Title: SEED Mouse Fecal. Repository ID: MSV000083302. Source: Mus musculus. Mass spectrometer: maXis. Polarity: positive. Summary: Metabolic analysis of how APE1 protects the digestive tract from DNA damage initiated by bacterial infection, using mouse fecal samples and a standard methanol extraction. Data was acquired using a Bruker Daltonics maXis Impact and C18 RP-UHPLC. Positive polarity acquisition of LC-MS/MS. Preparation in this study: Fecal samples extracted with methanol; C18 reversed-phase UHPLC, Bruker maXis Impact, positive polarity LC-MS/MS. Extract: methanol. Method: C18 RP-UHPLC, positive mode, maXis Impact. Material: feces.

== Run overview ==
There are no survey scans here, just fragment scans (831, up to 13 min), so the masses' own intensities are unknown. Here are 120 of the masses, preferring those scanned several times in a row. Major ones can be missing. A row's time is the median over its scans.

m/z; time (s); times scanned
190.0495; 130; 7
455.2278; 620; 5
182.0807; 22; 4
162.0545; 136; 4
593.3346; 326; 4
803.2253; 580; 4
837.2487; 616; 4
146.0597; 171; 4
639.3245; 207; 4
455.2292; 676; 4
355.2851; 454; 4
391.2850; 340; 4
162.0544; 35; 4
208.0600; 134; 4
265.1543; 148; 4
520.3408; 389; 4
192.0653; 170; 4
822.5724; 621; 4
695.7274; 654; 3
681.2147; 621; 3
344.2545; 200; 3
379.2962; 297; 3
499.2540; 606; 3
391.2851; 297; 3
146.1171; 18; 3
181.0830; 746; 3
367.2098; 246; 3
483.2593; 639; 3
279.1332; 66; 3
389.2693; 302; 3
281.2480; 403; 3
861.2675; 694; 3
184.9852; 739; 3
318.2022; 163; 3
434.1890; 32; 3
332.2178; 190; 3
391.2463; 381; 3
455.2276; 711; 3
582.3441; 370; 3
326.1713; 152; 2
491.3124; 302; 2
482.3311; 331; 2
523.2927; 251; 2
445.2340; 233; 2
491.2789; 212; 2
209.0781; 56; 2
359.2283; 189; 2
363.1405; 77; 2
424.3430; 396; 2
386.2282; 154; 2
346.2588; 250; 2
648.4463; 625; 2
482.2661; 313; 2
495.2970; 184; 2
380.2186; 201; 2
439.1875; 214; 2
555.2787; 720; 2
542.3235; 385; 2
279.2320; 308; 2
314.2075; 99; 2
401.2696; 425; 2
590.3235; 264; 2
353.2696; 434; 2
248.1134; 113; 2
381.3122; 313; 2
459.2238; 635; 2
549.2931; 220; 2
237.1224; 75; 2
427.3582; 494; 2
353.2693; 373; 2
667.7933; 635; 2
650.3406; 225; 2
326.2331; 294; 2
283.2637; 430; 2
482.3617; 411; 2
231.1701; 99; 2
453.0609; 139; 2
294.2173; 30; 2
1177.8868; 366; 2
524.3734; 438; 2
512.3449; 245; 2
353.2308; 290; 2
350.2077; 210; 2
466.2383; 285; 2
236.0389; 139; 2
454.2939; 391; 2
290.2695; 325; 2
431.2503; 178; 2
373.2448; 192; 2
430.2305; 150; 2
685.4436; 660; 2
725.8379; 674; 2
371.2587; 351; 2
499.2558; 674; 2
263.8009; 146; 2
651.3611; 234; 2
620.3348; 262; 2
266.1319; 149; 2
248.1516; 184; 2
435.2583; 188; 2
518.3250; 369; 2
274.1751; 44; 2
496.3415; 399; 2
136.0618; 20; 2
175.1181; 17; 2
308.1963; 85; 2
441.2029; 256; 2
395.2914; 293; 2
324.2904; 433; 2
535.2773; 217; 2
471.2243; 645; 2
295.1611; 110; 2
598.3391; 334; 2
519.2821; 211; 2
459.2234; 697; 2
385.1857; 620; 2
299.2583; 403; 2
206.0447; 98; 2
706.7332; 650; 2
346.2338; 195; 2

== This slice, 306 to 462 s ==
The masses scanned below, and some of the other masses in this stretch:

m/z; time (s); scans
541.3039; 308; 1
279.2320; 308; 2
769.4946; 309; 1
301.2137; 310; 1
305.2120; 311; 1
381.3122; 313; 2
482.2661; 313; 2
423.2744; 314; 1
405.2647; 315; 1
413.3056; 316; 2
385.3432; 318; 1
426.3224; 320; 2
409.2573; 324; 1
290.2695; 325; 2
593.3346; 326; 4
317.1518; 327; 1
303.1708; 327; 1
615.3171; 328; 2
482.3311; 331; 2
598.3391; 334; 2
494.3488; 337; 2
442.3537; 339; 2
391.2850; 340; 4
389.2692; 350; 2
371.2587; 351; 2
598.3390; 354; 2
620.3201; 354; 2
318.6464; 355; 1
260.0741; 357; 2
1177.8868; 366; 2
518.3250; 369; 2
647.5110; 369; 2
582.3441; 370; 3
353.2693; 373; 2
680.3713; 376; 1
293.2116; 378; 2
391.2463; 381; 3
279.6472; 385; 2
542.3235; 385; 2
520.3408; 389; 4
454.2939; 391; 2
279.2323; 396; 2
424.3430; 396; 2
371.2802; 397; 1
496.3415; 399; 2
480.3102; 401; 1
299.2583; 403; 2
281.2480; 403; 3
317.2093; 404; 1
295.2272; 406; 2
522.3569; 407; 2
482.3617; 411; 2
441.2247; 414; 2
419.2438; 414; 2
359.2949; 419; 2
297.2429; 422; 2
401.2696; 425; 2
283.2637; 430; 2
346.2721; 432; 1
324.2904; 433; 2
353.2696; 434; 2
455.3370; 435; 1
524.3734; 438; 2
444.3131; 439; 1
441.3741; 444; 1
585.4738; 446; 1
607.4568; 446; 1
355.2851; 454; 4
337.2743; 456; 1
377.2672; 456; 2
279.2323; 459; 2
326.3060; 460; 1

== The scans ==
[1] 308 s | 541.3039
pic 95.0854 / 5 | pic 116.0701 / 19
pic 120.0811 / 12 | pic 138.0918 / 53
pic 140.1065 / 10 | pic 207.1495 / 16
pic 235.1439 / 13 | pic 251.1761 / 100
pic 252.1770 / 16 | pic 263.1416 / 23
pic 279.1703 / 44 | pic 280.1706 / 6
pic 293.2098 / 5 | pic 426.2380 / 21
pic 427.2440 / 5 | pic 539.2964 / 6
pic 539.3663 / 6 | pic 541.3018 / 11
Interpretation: Likely formula C29H40N4O6 ([M+H]+, ion C29H41N4O6+).
Peak assignments:
  95.0854 C7H11+
  116.0701 C5H10NO2+
  120.0811 C8H10N+
  138.0918 C8H12NO+
  140.1065 C8H14NO+
  207.1495 C12H19N2O+
  235.1439 C13H19N2O2+
  251.1761 C14H23N2O2+
  279.1703 C15H23N2O3+
  280.1706 C19H22NO+
  293.2098 C18H29O3+
  426.2380 C24H32N3O4+

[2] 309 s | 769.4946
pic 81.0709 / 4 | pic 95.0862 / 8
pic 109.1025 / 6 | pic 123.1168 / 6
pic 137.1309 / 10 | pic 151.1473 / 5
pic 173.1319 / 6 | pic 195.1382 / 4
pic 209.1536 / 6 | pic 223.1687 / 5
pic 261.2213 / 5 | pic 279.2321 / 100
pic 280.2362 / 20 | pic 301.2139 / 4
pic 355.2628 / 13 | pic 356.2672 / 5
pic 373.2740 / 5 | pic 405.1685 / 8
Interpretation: Low-mass fragments fit 173.1319 C13H17+, 123.1168 C9H15+, 95.0862 C7H11+. No formula scored well. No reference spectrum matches.

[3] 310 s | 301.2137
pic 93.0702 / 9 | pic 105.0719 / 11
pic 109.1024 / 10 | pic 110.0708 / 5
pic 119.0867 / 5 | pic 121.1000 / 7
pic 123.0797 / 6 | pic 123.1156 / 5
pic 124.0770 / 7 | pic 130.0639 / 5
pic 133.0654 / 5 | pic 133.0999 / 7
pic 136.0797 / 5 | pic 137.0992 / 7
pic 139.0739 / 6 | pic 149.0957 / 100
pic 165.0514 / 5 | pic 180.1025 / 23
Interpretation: The ion is C18H30NaO2+. Another ion of the same compound would help confirm this.
Peak assignments:
  93.0702 C7H9+
  123.0797 C8H11O+
  133.0654 C9H9O+
  149.0957 C10H13O+

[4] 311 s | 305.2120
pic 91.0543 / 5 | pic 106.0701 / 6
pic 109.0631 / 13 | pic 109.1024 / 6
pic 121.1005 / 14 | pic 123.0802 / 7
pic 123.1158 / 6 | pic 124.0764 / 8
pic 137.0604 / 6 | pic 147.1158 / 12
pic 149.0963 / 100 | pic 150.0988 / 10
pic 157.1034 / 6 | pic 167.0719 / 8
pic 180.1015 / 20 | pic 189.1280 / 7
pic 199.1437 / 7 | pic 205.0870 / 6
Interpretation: Likely formula C19H28O3 ([M+H]+, ion C19H29O3+).
Peak assignments:
  91.0543 C7H7+
  121.1005 C9H13+
  123.0802 C8H11O+
  123.1158 C9H15+
  137.0604 C8H9O2+
  147.1158 C11H15+
  149.0963 C10H13O+
  189.1280 C13H17O+
Structure candidates for C19H28O3 [M+H]+, most likely first:
  Cc1cc(C)c2c(c1C)OC(C)(CCCC(C)C(=O)O)CC2 (in silico) (15%)
  none of these (85%)

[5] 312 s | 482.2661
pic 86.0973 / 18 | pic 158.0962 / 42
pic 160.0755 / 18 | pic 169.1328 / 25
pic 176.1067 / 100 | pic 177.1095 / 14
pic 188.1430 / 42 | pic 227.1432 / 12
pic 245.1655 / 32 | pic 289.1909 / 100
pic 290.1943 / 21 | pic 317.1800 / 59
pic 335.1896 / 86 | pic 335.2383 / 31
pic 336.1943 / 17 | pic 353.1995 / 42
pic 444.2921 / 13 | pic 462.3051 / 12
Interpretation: Low-mass fragments fit 158.0962 C11H12N+, 86.0973 C5H12N+. Commonly read as 86.0973 (leucine or isoleucine immonium), though other structures fit. Tentative formulas, best first: C27H36N3O5+, score 0.28. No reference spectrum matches.

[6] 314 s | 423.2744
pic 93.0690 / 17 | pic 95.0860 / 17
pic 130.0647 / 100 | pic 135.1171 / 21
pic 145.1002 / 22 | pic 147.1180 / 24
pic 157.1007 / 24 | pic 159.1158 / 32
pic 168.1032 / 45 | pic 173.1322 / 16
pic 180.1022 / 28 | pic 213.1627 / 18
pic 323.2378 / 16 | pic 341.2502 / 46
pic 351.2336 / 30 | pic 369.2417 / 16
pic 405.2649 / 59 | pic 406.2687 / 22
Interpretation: Tentative composition C24H39O6+. A better scan would help confirm this.

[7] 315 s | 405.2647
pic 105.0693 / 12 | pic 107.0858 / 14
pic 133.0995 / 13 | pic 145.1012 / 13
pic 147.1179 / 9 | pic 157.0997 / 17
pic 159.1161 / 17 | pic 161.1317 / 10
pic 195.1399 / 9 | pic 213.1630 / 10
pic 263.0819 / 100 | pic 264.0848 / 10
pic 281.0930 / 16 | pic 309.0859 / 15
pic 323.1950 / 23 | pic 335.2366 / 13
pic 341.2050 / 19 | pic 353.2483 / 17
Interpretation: The ion is C24H37O5+. A better scan would help confirm this. Some main peaks are unassigned, so the spectrum may be mixed.

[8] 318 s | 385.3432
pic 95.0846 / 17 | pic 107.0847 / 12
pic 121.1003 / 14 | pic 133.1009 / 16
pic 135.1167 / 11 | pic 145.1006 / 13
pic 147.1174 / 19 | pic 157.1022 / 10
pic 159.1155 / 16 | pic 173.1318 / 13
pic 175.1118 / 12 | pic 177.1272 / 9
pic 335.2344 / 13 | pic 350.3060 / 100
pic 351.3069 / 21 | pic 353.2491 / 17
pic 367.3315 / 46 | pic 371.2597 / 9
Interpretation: Tentative composition C22H45N2O3+.
Peak assignments:
  95.0846 C7H11+
  107.0847 C8H11+
  121.1003 C9H13+
  133.1009 C10H13+
  135.1167 C10H15+
  145.1006 C11H13+
  147.1174 C11H15+
  173.1318 C13H17+
  175.1118 C12H15O+
  177.1272 C12H17O+
  350.3060 C22H40NO2+ (loss of H2O + NH3)
  367.3315 C22H43N2O2+ (loss of H2O)

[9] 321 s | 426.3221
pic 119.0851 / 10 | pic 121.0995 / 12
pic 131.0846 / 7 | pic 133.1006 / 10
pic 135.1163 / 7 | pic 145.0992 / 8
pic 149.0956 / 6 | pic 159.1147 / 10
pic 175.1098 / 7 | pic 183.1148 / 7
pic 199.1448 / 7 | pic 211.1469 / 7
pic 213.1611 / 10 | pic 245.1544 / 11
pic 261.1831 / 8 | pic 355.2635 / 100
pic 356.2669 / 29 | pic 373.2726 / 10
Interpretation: Likely cholic acid, CC(CCC(=O)O)C1CCC2C3C(O)CC4CC(O)CCC4(C)C3CC(O)C12C or a close isomer (C24H40O5, [M+NH4]+). Likely class: Steroids and steroid derivatives. A better scan would help confirm this.
Peak assignments:
  119.0851 C9H11+
  131.0846 C10H11+
  133.1006 C10H13+
  135.1163 C10H15+
  149.0956 C10H13O+
  211.1469 C16H19+
  355.2635 C24H35O2+
  373.2726 C24H37O3+ (loss of 2 H2O + NH3)
Structure candidates for C24H40O5 [M+NH4]+, most likely first:
  cholic acid, CC(CCC(=O)O)C1CCC2C3C(O)CC4CC(O)CCC4(C)C3CC(O)C12C (18%)
  Muricholic acid, CC(CCC(=O)O)C1CCC2C3C(O)C(O)C4CC(O)CCC4(C)C3CCC12C (8%)
  CC(CCC(=O)O)C1CC(O)C2C3CCC4CC(O)CCC4(C)C3C(O)CC12C (8%)
  CC(CCC(=O)O)C1CCC2C3C(O)CC4CC(O)CCC4(C)C3C(O)CC12C (7%)
  1,3,12-Trihydroxycholan-24-oic acid, CC(CCC(=O)O)C1CCC2C3CCC4CC(O)CC(O)C4(C)C3CC(O)C12C (6%)
  none of these (53%)

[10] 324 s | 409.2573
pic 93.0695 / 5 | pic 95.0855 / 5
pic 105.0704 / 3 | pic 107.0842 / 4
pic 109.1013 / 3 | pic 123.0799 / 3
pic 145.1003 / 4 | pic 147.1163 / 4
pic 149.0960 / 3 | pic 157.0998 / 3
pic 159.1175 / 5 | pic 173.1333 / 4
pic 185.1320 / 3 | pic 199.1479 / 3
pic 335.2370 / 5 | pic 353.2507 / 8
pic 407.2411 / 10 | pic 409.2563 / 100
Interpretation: Tentative composition C23H37O6+. A better scan would help confirm this.
Peak assignments:
  93.0695 C7H9+
  95.0855 C7H11+
  105.0704 C8H9+
  109.1013 C8H13+
  123.0799 C8H11O+
  145.1003 C11H13+
  147.1163 C11H15+
  149.0960 C10H13O+
  159.1175 C12H15+
  173.1333 C13H17+
  185.1320 C14H17+
  199.1479 C15H19+
  409.2563 C23H37O6+ precursor

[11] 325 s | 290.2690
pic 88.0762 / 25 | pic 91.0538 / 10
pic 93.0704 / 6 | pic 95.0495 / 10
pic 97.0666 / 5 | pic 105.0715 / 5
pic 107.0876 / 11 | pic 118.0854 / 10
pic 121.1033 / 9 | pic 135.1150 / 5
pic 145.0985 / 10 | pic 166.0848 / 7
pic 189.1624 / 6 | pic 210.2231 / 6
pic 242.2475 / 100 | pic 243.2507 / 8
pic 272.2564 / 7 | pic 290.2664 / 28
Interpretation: Tentative composition C16H36NO3+. A better scan would help confirm this.
Peak assignments:
  88.0762 C4H10NO+
  91.0538 C7H7+
  93.0704 C7H9+
  95.0495 C6H7O+
  118.0854 C5H12NO2+
  242.2475 C15H32NO+ (loss of CH4O2)
  290.2664 C16H36NO3+ precursor

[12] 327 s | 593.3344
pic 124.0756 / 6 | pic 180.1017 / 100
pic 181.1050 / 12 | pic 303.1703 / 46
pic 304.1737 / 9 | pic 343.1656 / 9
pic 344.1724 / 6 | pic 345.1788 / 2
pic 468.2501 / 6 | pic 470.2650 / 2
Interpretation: Tentatively Urobilinogen, CCC1=C(C)C(Cc2[nH]c(Cc3[nH]c(CC4NC(=O)C(C)=C4CC)c(C)c3CCC(=O)O)c(CCC(=O)O)c2C)NC1=O (C33H44N4O6, [M+H]+). Likely class: Tetrapyrroles and derivatives.
Peak assignments:
  124.0756 C7H10NO+
  180.1017 C10H14NO2+
  303.1703 C17H23N2O3+
  343.1656 C19H23N2O4+
  468.2501 C26H34N3O5+
Structure candidates for C33H44N4O6 [M+H]+, most likely first:
  Urobilinogen, CCC1=C(C)C(Cc2[nH]c(Cc3[nH]c(CC4NC(=O)C(C)=C4CC)c(C)c3CCC(=O)O)c(CCC(=O)O)c2C)NC1=O (65%)
  CCC1=C(C)C(Cc2[nH]c(Cc3[nH]c(CC4NC(=O)C(CC)=C4C)c(C)c3CCC(=O)O)c(CCC(=O)O)c2C)NC1=O (6%)
  none of these (29%)

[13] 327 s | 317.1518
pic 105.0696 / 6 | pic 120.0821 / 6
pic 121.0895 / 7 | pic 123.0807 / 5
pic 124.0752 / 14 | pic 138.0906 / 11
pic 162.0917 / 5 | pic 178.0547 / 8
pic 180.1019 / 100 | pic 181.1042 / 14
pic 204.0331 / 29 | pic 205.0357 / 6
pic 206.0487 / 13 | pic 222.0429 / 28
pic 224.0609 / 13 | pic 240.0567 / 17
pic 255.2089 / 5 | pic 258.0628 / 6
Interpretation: Low-mass fragments fit 123.0807 C8H11O+, 105.0696 C8H9+. No formula scored well. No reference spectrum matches.

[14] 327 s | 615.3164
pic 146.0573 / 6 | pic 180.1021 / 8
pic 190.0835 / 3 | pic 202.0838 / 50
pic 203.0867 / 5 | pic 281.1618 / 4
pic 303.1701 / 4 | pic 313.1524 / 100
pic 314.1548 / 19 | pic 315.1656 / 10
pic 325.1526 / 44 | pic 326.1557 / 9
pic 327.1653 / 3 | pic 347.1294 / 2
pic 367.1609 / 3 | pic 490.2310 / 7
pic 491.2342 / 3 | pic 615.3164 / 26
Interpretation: Appears at about the same time as scan 12, and together they fit one molecule, C33H44N4O6, as [M+H]+ there and [M+Na]+ here. [M+Na]+ of C33H44N4O6, probably Urobilinogen, CCC1=C(C)C(Cc2[nH]c(Cc3[nH]c(CC4NC(=O)C(C)=C4CC)c(C)c3CCC(=O)O)c(CCC(=O)O)c2C)NC1=O. Likely class: Tetrapyrroles and derivatives.
Peak assignments:
  146.0573 C7H9NNaO+
  180.1021 C10H14NO2+
  202.0838 C10H13NNaO2+
  313.1524 C16H22N2NaO3+
  315.1656 C13H23N4O5+
  615.3164 C33H44N4NaO6+ precursor
Structure candidates for C33H44N4O6 [M+Na]+, most likely first:
  Urobilinogen, CCC1=C(C)C(Cc2[nH]c(Cc3[nH]c(CC4NC(=O)C(C)=C4CC)c(C)c3CCC(=O)O)c(CCC(=O)O)c2C)NC1=O (71%)
  CCC1=C(C)C(Cc2[nH]c(Cc3[nH]c(CC4NC(=O)C(CC)=C4C)c(C)c3CCC(=O)O)c(CCC(=O)O)c2C)NC1=O (8%)
  none of these (21%)

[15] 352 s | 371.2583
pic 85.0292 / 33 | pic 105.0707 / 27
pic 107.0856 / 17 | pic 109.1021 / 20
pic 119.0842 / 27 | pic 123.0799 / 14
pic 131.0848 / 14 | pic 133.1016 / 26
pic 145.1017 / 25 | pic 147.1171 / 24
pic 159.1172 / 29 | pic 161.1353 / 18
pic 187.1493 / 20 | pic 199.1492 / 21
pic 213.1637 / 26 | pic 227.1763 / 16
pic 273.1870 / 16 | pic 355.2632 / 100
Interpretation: Level 3: related to the [M+H-2H2O]+ ion of Cygnocholic acid, CC(CCC(=O)O)C1CC(O)C2C3C(O)CC4CC(O)CCC4(C)C3CCC12C, with -H2 (-2.0157 Da). 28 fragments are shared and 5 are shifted. Ion formula C24H35O3+. The scaffold is a hypothesis.
Peak assignments:
  105.0707 C8H9+
  107.0856 C8H11+
  131.0848 C10H11+
  133.1016 C10H13+
  145.1017 C11H13+
  147.1171 C11H15+
  159.1172 C12H15+
  213.1637 C16H21+

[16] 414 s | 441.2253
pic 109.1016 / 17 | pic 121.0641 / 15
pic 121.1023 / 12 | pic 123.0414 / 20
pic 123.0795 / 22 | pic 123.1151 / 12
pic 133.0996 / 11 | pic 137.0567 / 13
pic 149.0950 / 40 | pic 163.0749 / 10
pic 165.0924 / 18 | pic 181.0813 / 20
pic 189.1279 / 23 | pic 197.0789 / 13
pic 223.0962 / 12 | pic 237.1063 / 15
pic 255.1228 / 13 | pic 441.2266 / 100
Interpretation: Tentative composition C24H34NaO6+.
Peak assignments:
  109.1016 C8H13+
  121.0641 C8H9O+
  123.0414 C5H8NaO2+
  123.0795 C8H11O+
  137.0567 C6H10NaO2+
  149.0950 C10H13O+
  163.0749 C10H11O2+
  189.1279 C13H17O+
  197.0789 C8H14NaO4+
  223.0962 C12H15O4+
  255.1228 C13H19O5+
  441.2266 C24H34NaO6+ precursor

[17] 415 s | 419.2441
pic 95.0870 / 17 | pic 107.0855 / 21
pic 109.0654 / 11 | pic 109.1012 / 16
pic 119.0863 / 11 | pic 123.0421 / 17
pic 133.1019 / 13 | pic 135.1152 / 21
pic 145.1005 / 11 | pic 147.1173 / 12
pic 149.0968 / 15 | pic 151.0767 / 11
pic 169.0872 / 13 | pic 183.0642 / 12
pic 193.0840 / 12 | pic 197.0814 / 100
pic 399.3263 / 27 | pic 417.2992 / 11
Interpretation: Tentative composition C24H35O6+.
Peak assignments:
  107.0855 C8H11+
  109.0654 C7H9O+
  109.1012 C8H13+
  119.0863 C9H11+
  133.1019 C10H13+
  145.1005 C11H13+
  147.1173 C11H15+
  149.0968 C10H13O+
  183.0642 C9H11O4+
  197.0814 C10H13O4+

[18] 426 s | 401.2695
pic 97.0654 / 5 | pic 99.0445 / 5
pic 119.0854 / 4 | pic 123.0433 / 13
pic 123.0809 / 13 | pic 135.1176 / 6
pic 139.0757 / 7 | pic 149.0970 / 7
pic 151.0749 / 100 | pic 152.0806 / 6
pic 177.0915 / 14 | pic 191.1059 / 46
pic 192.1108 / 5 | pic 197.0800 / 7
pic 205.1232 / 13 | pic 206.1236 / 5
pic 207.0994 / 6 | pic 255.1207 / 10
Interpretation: Tentatively 11'-carboxy-gamma-tocotrienol, CC(=CCCC1(C)CCc2cc(O)c(C)c(C)c2O1)CCC=C(C)CCC(=O)O (C25H36O4, [M+H]+).
Peak assignments:
  97.0654 C6H9O+
  99.0445 C5H7O2+
  119.0854 C9H11+
  123.0433 C7H7O2+
  123.0809 C8H11O+
  135.1176 C10H15+
  139.0757 C8H11O2+
  151.0749 C9H11O2+
  177.0915 C11H13O2+
  191.1059 C12H15O2+
  197.0800 C10H13O4+
  205.1232 C13H17O2+
Structure candidates for C25H36O4 [M+H]+, most likely first:
  11'-carboxy-gamma-tocotrienol, CC(=CCCC1(C)CCc2cc(O)c(C)c(C)c2O1)CCC=C(C)CCC(=O)O (50%)
  none of these (50%)

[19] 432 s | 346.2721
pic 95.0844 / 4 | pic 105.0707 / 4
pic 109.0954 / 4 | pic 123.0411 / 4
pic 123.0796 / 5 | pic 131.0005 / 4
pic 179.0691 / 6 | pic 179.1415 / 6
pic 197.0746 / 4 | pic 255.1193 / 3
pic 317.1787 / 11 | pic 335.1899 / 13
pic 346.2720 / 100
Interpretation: The ion is C20H37NNaO2+. Another ion of the same compound would help confirm this.

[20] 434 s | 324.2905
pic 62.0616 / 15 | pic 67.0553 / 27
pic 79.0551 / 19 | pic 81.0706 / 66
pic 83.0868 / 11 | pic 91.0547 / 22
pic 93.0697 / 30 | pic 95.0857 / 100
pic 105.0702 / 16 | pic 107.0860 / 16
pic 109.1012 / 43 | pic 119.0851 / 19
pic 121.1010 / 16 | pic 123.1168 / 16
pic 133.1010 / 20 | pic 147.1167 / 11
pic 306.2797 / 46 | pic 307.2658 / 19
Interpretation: Likely formula C20H37NO2 ([M+H]+, ion C20H38NO2+).
Peak assignments:
  79.0551 C6H7+
  81.0706 C6H9+
  91.0547 C7H7+
  93.0697 C7H9+
  95.0857 C7H11+
  105.0702 C8H9+
  107.0860 C8H11+
  109.1012 C8H13+
  119.0851 C9H11+
  121.1010 C9H13+
  123.1168 C9H15+
  133.1010 C10H13+
  147.1167 C11H15+
  306.2797 C20H36NO+ (loss of H2O)

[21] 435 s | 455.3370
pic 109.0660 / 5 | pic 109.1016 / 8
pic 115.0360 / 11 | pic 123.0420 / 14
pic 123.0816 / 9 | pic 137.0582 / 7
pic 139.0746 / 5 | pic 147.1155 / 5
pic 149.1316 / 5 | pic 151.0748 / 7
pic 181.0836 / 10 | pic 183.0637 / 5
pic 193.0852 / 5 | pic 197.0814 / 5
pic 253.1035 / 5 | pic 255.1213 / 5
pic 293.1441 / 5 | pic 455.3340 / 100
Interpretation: Tentative composition C24H48NaO6+. A better scan would help confirm this.
Peak assignments:
  109.1016 C8H13+
  115.0360 C3H8NaO3+
  123.0420 C5H8NaO2+
  139.0746 C8H11O2+
  149.1316 C11H17+
  151.0748 C9H11O2+
  181.0836 C8H14NaO3+
  255.1213 C11H20NaO5+
  455.3340 C24H48NaO6+ precursor

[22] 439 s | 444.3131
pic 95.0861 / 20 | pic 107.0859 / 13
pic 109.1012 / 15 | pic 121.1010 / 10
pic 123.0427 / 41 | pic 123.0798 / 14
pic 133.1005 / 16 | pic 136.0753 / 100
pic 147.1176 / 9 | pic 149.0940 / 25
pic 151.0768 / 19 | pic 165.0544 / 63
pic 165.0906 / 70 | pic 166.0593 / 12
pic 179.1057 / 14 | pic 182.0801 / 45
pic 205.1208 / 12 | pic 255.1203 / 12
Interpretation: A weak lead: FA 18:2 amide of tyrosine, C27H41NO4, [M+H]+.
Peak assignments:
  95.0861 C7H11+
  107.0859 C8H11+
  109.1012 C8H13+
  121.1010 C9H13+
  123.0798 C8H11O+
  133.1005 C10H13+
  136.0753 C8H10NO+
  147.1176 C11H15+
  165.0544 C9H9O3+
  165.0906 C10H13O2+
  179.1057 C11H15O2+
  182.0801 C9H12NO3+

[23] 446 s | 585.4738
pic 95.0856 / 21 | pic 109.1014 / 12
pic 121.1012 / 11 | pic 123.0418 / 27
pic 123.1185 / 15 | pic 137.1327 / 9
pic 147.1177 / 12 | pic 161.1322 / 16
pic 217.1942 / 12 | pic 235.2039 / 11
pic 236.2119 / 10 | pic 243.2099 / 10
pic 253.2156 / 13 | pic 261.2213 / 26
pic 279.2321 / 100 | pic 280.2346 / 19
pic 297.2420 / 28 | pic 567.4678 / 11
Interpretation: Tentative composition C34H65O7+.
Peak assignments:
  95.0856 C7H11+
  109.1014 C8H13+
  121.1012 C9H13+
  137.1327 C10H17+
  161.1322 C12H17+
  217.1942 C16H25+
  243.2099 C18H27+
  253.2156 C16H29O2+
  261.2213 C18H29O+
  279.2321 C18H31O2+
  297.2420 C18H33O3+

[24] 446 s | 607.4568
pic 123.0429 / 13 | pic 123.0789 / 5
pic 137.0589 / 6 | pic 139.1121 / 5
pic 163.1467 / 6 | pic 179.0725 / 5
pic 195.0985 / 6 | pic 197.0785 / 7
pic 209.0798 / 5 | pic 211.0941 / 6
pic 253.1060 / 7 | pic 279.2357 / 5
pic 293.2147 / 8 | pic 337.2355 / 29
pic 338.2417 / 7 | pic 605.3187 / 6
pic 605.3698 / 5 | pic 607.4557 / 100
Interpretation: Tentative composition C34H64NaO7+. A better scan would help confirm this.
Peak assignments:
  123.0429 C7H7O2+
  123.0789 C6H12NaO+
  137.0589 C8H9O2+
  139.1121 C9H15O+
  195.0985 C9H16NaO3+
  197.0785 C8H14NaO4+
  209.0798 C11H13O4+
  211.0941 C9H16NaO4+
  253.1060 C13H17O5+
  607.4557 C34H64NaO7+ precursor

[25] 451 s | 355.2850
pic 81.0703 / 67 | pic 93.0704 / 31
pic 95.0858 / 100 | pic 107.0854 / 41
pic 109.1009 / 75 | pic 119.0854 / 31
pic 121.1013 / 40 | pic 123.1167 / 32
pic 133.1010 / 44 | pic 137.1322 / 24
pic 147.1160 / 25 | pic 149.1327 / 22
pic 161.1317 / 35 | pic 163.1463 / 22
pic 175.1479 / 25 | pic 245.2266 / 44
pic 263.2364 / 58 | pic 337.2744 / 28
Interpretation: Likely formula C21H38O4 ([M+H]+, ion C21H39O4+).
Peak assignments:
  81.0703 C6H9+
  93.0704 C7H9+
  95.0858 C7H11+
  107.0854 C8H11+
  109.1009 C8H13+
  119.0854 C9H11+
  121.1013 C9H13+
  123.1167 C9H15+
  133.1010 C10H13+
  137.1322 C10H17+
  147.1160 C11H15+
  149.1327 C11H17+
  161.1317 C12H17+
  175.1479 C13H19+
  245.2266 C18H29+
  263.2364 C18H31O+ (loss of C3H8O3)
  337.2744 C21H37O3+ (loss of H2O)

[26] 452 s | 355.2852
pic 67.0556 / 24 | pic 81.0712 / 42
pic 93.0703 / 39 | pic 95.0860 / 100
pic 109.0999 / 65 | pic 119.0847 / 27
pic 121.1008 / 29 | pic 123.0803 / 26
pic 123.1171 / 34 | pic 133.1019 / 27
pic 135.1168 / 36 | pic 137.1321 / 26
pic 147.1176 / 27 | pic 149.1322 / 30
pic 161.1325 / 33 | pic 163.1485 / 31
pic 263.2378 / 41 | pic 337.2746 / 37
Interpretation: Likely formula C21H38O4 ([M+H]+, ion C21H39O4+).
Peak assignments:
  93.0703 C7H9+
  95.0860 C7H11+
  119.0847 C9H11+
  121.1008 C9H13+
  123.0803 C8H11O+
  123.1171 C9H15+
  133.1019 C10H13+
  135.1168 C10H15+
  137.1321 C10H17+
  147.1176 C11H15+
  149.1322 C11H17+
  161.1325 C12H17+
  163.1485 C12H19+
  263.2378 C18H31O+ (loss of C3H8O3)
  337.2746 C21H37O3+ (loss of H2O)

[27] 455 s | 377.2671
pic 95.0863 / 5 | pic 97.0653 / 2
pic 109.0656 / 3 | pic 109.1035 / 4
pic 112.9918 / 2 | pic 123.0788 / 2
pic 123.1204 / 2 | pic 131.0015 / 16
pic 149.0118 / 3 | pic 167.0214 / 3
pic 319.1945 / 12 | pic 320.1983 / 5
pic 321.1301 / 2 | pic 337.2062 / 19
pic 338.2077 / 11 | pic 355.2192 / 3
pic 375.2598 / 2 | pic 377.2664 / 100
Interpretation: Appears at about the same time as scan 25, and the two masses fit one molecule, C21H38O4, as [M+H]+ there and [M+Na]+ here. The ion is then C21H38NaO4+.

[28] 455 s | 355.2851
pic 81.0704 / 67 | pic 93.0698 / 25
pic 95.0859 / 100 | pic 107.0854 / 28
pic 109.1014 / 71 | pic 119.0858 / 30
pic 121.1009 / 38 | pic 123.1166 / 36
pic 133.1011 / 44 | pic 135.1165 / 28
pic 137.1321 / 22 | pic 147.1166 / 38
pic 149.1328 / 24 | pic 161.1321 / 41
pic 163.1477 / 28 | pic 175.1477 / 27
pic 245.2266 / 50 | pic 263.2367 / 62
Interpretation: Likely formula C21H38O4 ([M+H]+, ion C21H39O4+).
Peak assignments:
  81.0704 C6H9+
  93.0698 C7H9+
  95.0859 C7H11+
  107.0854 C8H11+
  109.1014 C8H13+
  119.0858 C9H11+
  121.1009 C9H13+
  123.1166 C9H15+
  133.1011 C10H13+
  135.1165 C10H15+
  137.1321 C10H17+
  147.1166 C11H15+
  149.1328 C11H17+
  161.1321 C12H17+
  163.1477 C12H19+
  175.1477 C13H19+
  245.2266 C18H29+
  263.2367 C18H31O+ (loss of C3H8O3)

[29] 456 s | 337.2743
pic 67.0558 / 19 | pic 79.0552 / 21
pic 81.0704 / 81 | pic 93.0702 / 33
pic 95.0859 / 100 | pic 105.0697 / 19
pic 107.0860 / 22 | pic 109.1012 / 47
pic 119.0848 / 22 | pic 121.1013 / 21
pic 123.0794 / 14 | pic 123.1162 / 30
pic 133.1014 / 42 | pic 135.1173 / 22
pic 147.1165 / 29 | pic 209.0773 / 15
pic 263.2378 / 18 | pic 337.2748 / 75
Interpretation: Appears at about the same time as scan 25, and together they fit one molecule, C21H38O4, as [M+H]+ there and [M+H-H2O]+ here. A weak lead: MG 18:2, C21H38O4, [M+H-H2O]+.
Peak assignments:
  81.0704 C6H9+
  93.0702 C7H9+
  95.0859 C7H11+
  105.0697 C8H9+
  107.0860 C8H11+
  109.1012 C8H13+
  119.0848 C9H11+
  121.1013 C9H13+
  123.0794 C8H11O+
  123.1162 C9H15+
  133.1014 C10H13+
  135.1173 C10H15+
  147.1165 C11H15+
  263.2378 C18H31O+ (loss of C3H6O2)
  337.2748 C21H37O3+ precursor

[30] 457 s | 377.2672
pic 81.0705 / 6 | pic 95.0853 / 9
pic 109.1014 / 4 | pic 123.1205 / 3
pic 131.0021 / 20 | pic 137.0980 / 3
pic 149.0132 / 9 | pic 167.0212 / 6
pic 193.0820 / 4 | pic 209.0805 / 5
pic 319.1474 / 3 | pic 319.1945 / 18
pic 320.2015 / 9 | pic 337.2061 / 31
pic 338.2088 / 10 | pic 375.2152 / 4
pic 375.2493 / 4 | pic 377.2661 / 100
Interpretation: Appears at about the same time as scan 25, and the two masses fit one molecule, C21H38O4, as [M+H]+ there and [M+Na]+ here. So this ion is probably C21H38NaO4+.

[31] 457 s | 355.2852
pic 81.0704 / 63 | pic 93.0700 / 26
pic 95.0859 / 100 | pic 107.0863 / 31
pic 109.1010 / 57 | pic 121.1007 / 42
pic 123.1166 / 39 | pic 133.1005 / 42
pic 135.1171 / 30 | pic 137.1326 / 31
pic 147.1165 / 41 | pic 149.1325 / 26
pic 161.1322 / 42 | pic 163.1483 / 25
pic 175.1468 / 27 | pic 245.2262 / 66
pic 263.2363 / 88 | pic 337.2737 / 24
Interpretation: Comes out with scan 29, and the two masses fit one molecule, C21H38O4, as [M+H-H2O]+ there and [M+H]+ here. So this ion is probably C21H39O4+.
Peak assignments:
  81.0704 C6H9+
  93.0700 C7H9+
  95.0859 C7H11+
  107.0863 C8H11+
  109.1010 C8H13+
  121.1007 C9H13+
  123.1166 C9H15+
  133.1005 C10H13+
  135.1171 C10H15+
  137.1326 C10H17+
  147.1165 C11H15+
  149.1325 C11H17+
  161.1322 C12H17+
  163.1483 C12H19+
  245.2262 C18H29+
  263.2363 C18H31O+ (loss of C3H8O3)
  337.2737 C21H37O3+ (loss of H2O)

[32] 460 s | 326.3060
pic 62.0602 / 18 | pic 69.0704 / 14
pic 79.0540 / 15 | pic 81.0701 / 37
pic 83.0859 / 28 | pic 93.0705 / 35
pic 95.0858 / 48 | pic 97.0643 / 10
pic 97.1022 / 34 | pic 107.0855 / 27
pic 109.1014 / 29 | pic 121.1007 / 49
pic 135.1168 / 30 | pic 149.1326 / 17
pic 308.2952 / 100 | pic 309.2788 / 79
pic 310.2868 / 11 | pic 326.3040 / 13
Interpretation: A weak lead: NAE 18:1, C20H39NO2, [M+H]+.
Peak assignments:
  62.0602 C2H8NO+
  69.0704 C5H9+
  79.0540 C6H7+
  81.0701 C6H9+
  83.0859 C6H11+
  93.0705 C7H9+
  95.0858 C7H11+
  97.0643 C6H9O+
  107.0855 C8H11+
  109.1014 C8H13+
  121.1007 C9H13+
  135.1168 C10H15+
  149.1326 C11H17+
  308.2952 C20H38NO+ (loss of H2O)
  309.2788 C20H37O2+ (loss of NH3)
  326.3040 C20H40NO2+ precursor

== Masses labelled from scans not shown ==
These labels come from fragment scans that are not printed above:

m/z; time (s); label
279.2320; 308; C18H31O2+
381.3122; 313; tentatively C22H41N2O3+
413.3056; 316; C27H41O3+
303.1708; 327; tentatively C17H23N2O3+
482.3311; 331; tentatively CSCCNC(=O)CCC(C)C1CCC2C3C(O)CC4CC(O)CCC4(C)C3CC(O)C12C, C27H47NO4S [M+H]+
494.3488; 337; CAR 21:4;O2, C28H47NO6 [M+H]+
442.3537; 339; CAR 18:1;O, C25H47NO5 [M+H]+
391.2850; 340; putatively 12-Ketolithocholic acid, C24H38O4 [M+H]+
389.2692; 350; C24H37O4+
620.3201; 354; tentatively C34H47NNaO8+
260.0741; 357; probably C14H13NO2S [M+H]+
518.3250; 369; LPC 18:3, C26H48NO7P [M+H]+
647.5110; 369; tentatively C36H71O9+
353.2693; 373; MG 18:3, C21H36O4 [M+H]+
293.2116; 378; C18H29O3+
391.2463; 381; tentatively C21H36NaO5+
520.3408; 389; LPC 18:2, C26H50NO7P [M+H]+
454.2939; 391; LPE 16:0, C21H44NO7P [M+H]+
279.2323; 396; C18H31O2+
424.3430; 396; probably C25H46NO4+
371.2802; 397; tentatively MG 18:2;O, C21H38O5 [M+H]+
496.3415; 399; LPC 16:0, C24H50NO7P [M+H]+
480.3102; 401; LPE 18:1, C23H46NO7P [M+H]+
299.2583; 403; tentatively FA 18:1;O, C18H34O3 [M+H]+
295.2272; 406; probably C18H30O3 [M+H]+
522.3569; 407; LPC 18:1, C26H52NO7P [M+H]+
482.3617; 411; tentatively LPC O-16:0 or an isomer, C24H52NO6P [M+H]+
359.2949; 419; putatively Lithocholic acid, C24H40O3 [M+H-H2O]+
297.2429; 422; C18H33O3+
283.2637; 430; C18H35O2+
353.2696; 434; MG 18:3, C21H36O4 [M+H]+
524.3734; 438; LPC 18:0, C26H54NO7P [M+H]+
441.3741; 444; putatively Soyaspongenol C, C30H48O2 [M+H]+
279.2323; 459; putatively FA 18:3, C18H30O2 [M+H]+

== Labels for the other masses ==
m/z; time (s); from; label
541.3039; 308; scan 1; probably C29H40N4O6 [M+H]+
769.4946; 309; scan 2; unassigned
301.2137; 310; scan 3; probably C18H30NaO2+
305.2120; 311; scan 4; probably C19H28O3 [M+H]+
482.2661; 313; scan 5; unassigned
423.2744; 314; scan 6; tentatively C24H39O6+
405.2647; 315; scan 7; probably C24H37O5+ (the spectrum may be mixed)
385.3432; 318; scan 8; tentatively C22H45N2O3+
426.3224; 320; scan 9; likely cholic acid or an isomer, C24H40O5 [M+NH4]+
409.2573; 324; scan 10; tentatively C23H37O6+
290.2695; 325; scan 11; tentatively C16H36NO3+
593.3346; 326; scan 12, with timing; probably [M+H]+ of the molecule that gives 615.3171 (likely Urobilinogen)
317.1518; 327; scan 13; unassigned
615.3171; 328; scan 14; likely Urobilinogen, C33H44N4O6 [M+Na]+
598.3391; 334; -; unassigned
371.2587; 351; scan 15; C24H35O3+
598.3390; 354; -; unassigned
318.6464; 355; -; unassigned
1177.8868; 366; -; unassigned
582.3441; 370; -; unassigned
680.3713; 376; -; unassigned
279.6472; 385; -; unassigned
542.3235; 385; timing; probably [M+Na]+ of the molecule that gives 520.3408 (LPC 18:2)
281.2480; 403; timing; probably [M+H-H2O]+ of the molecule that gives 299.2583 (tentatively FA 18:1;O)
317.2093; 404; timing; probably [M+Na]+ of the molecule that gives 295.2272 (C18H30O3)
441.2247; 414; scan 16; tentatively C24H34NaO6+
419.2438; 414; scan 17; tentatively C24H35O6+
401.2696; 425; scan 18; tentatively 11'-carboxy-gamma-tocotrienol, C25H36O4 [M+H]+
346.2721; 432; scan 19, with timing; probably [M+Na]+ of the molecule that gives 324.2904 (C20H37NO2)
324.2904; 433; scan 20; probably C20H37NO2 [M+H]+
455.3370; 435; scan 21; tentatively C24H48NaO6+
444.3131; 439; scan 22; tentatively FA 18:2 amide of tyrosine, C27H41NO4 [M+H]+
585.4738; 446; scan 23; tentatively C34H65O7+
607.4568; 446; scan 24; tentatively C34H64NaO7+
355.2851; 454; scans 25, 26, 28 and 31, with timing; probably [M+H]+ of the molecule that gives 337.2743 (tentatively MG 18:2)
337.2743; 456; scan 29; tentatively MG 18:2, C21H38O4 [M+H-H2O]+
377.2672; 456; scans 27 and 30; probably C21H38NaO4+
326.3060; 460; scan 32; tentatively NAE 18:1, C20H39NO2 [M+H]+

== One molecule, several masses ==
- At 328 s, 2 masses probably come from one molecule, likely Urobilinogen (C33H44N4O6): 615.3171 [M+Na]+ and 593.3346 [M+H]+.
- At 389 s, 2 masses probably come from one molecule, LPC 18:2 (C26H50NO7P): 520.3408 [M+H]+ and 542.3235 [M+Na]+.
- At 403 s, 2 masses probably come from one molecule, tentatively FA 18:1;O (C18H34O3): 299.2583 [M+H]+ and 281.2480 [M+H-H2O]+.
- At 406 s, 2 masses probably come from one molecule, C18H30O3: 295.2272 [M+H]+ and 317.2093 [M+Na]+.
- At 433 s, 2 masses probably come from one molecule, C20H37NO2: 324.2904 [M+H]+ and 346.2721 [M+Na]+.
- At 456 s, 2 masses probably come from one molecule, tentatively MG 18:2 (C21H38O4): 337.2743 [M+H-H2O]+ and 355.2851 [M+H]+.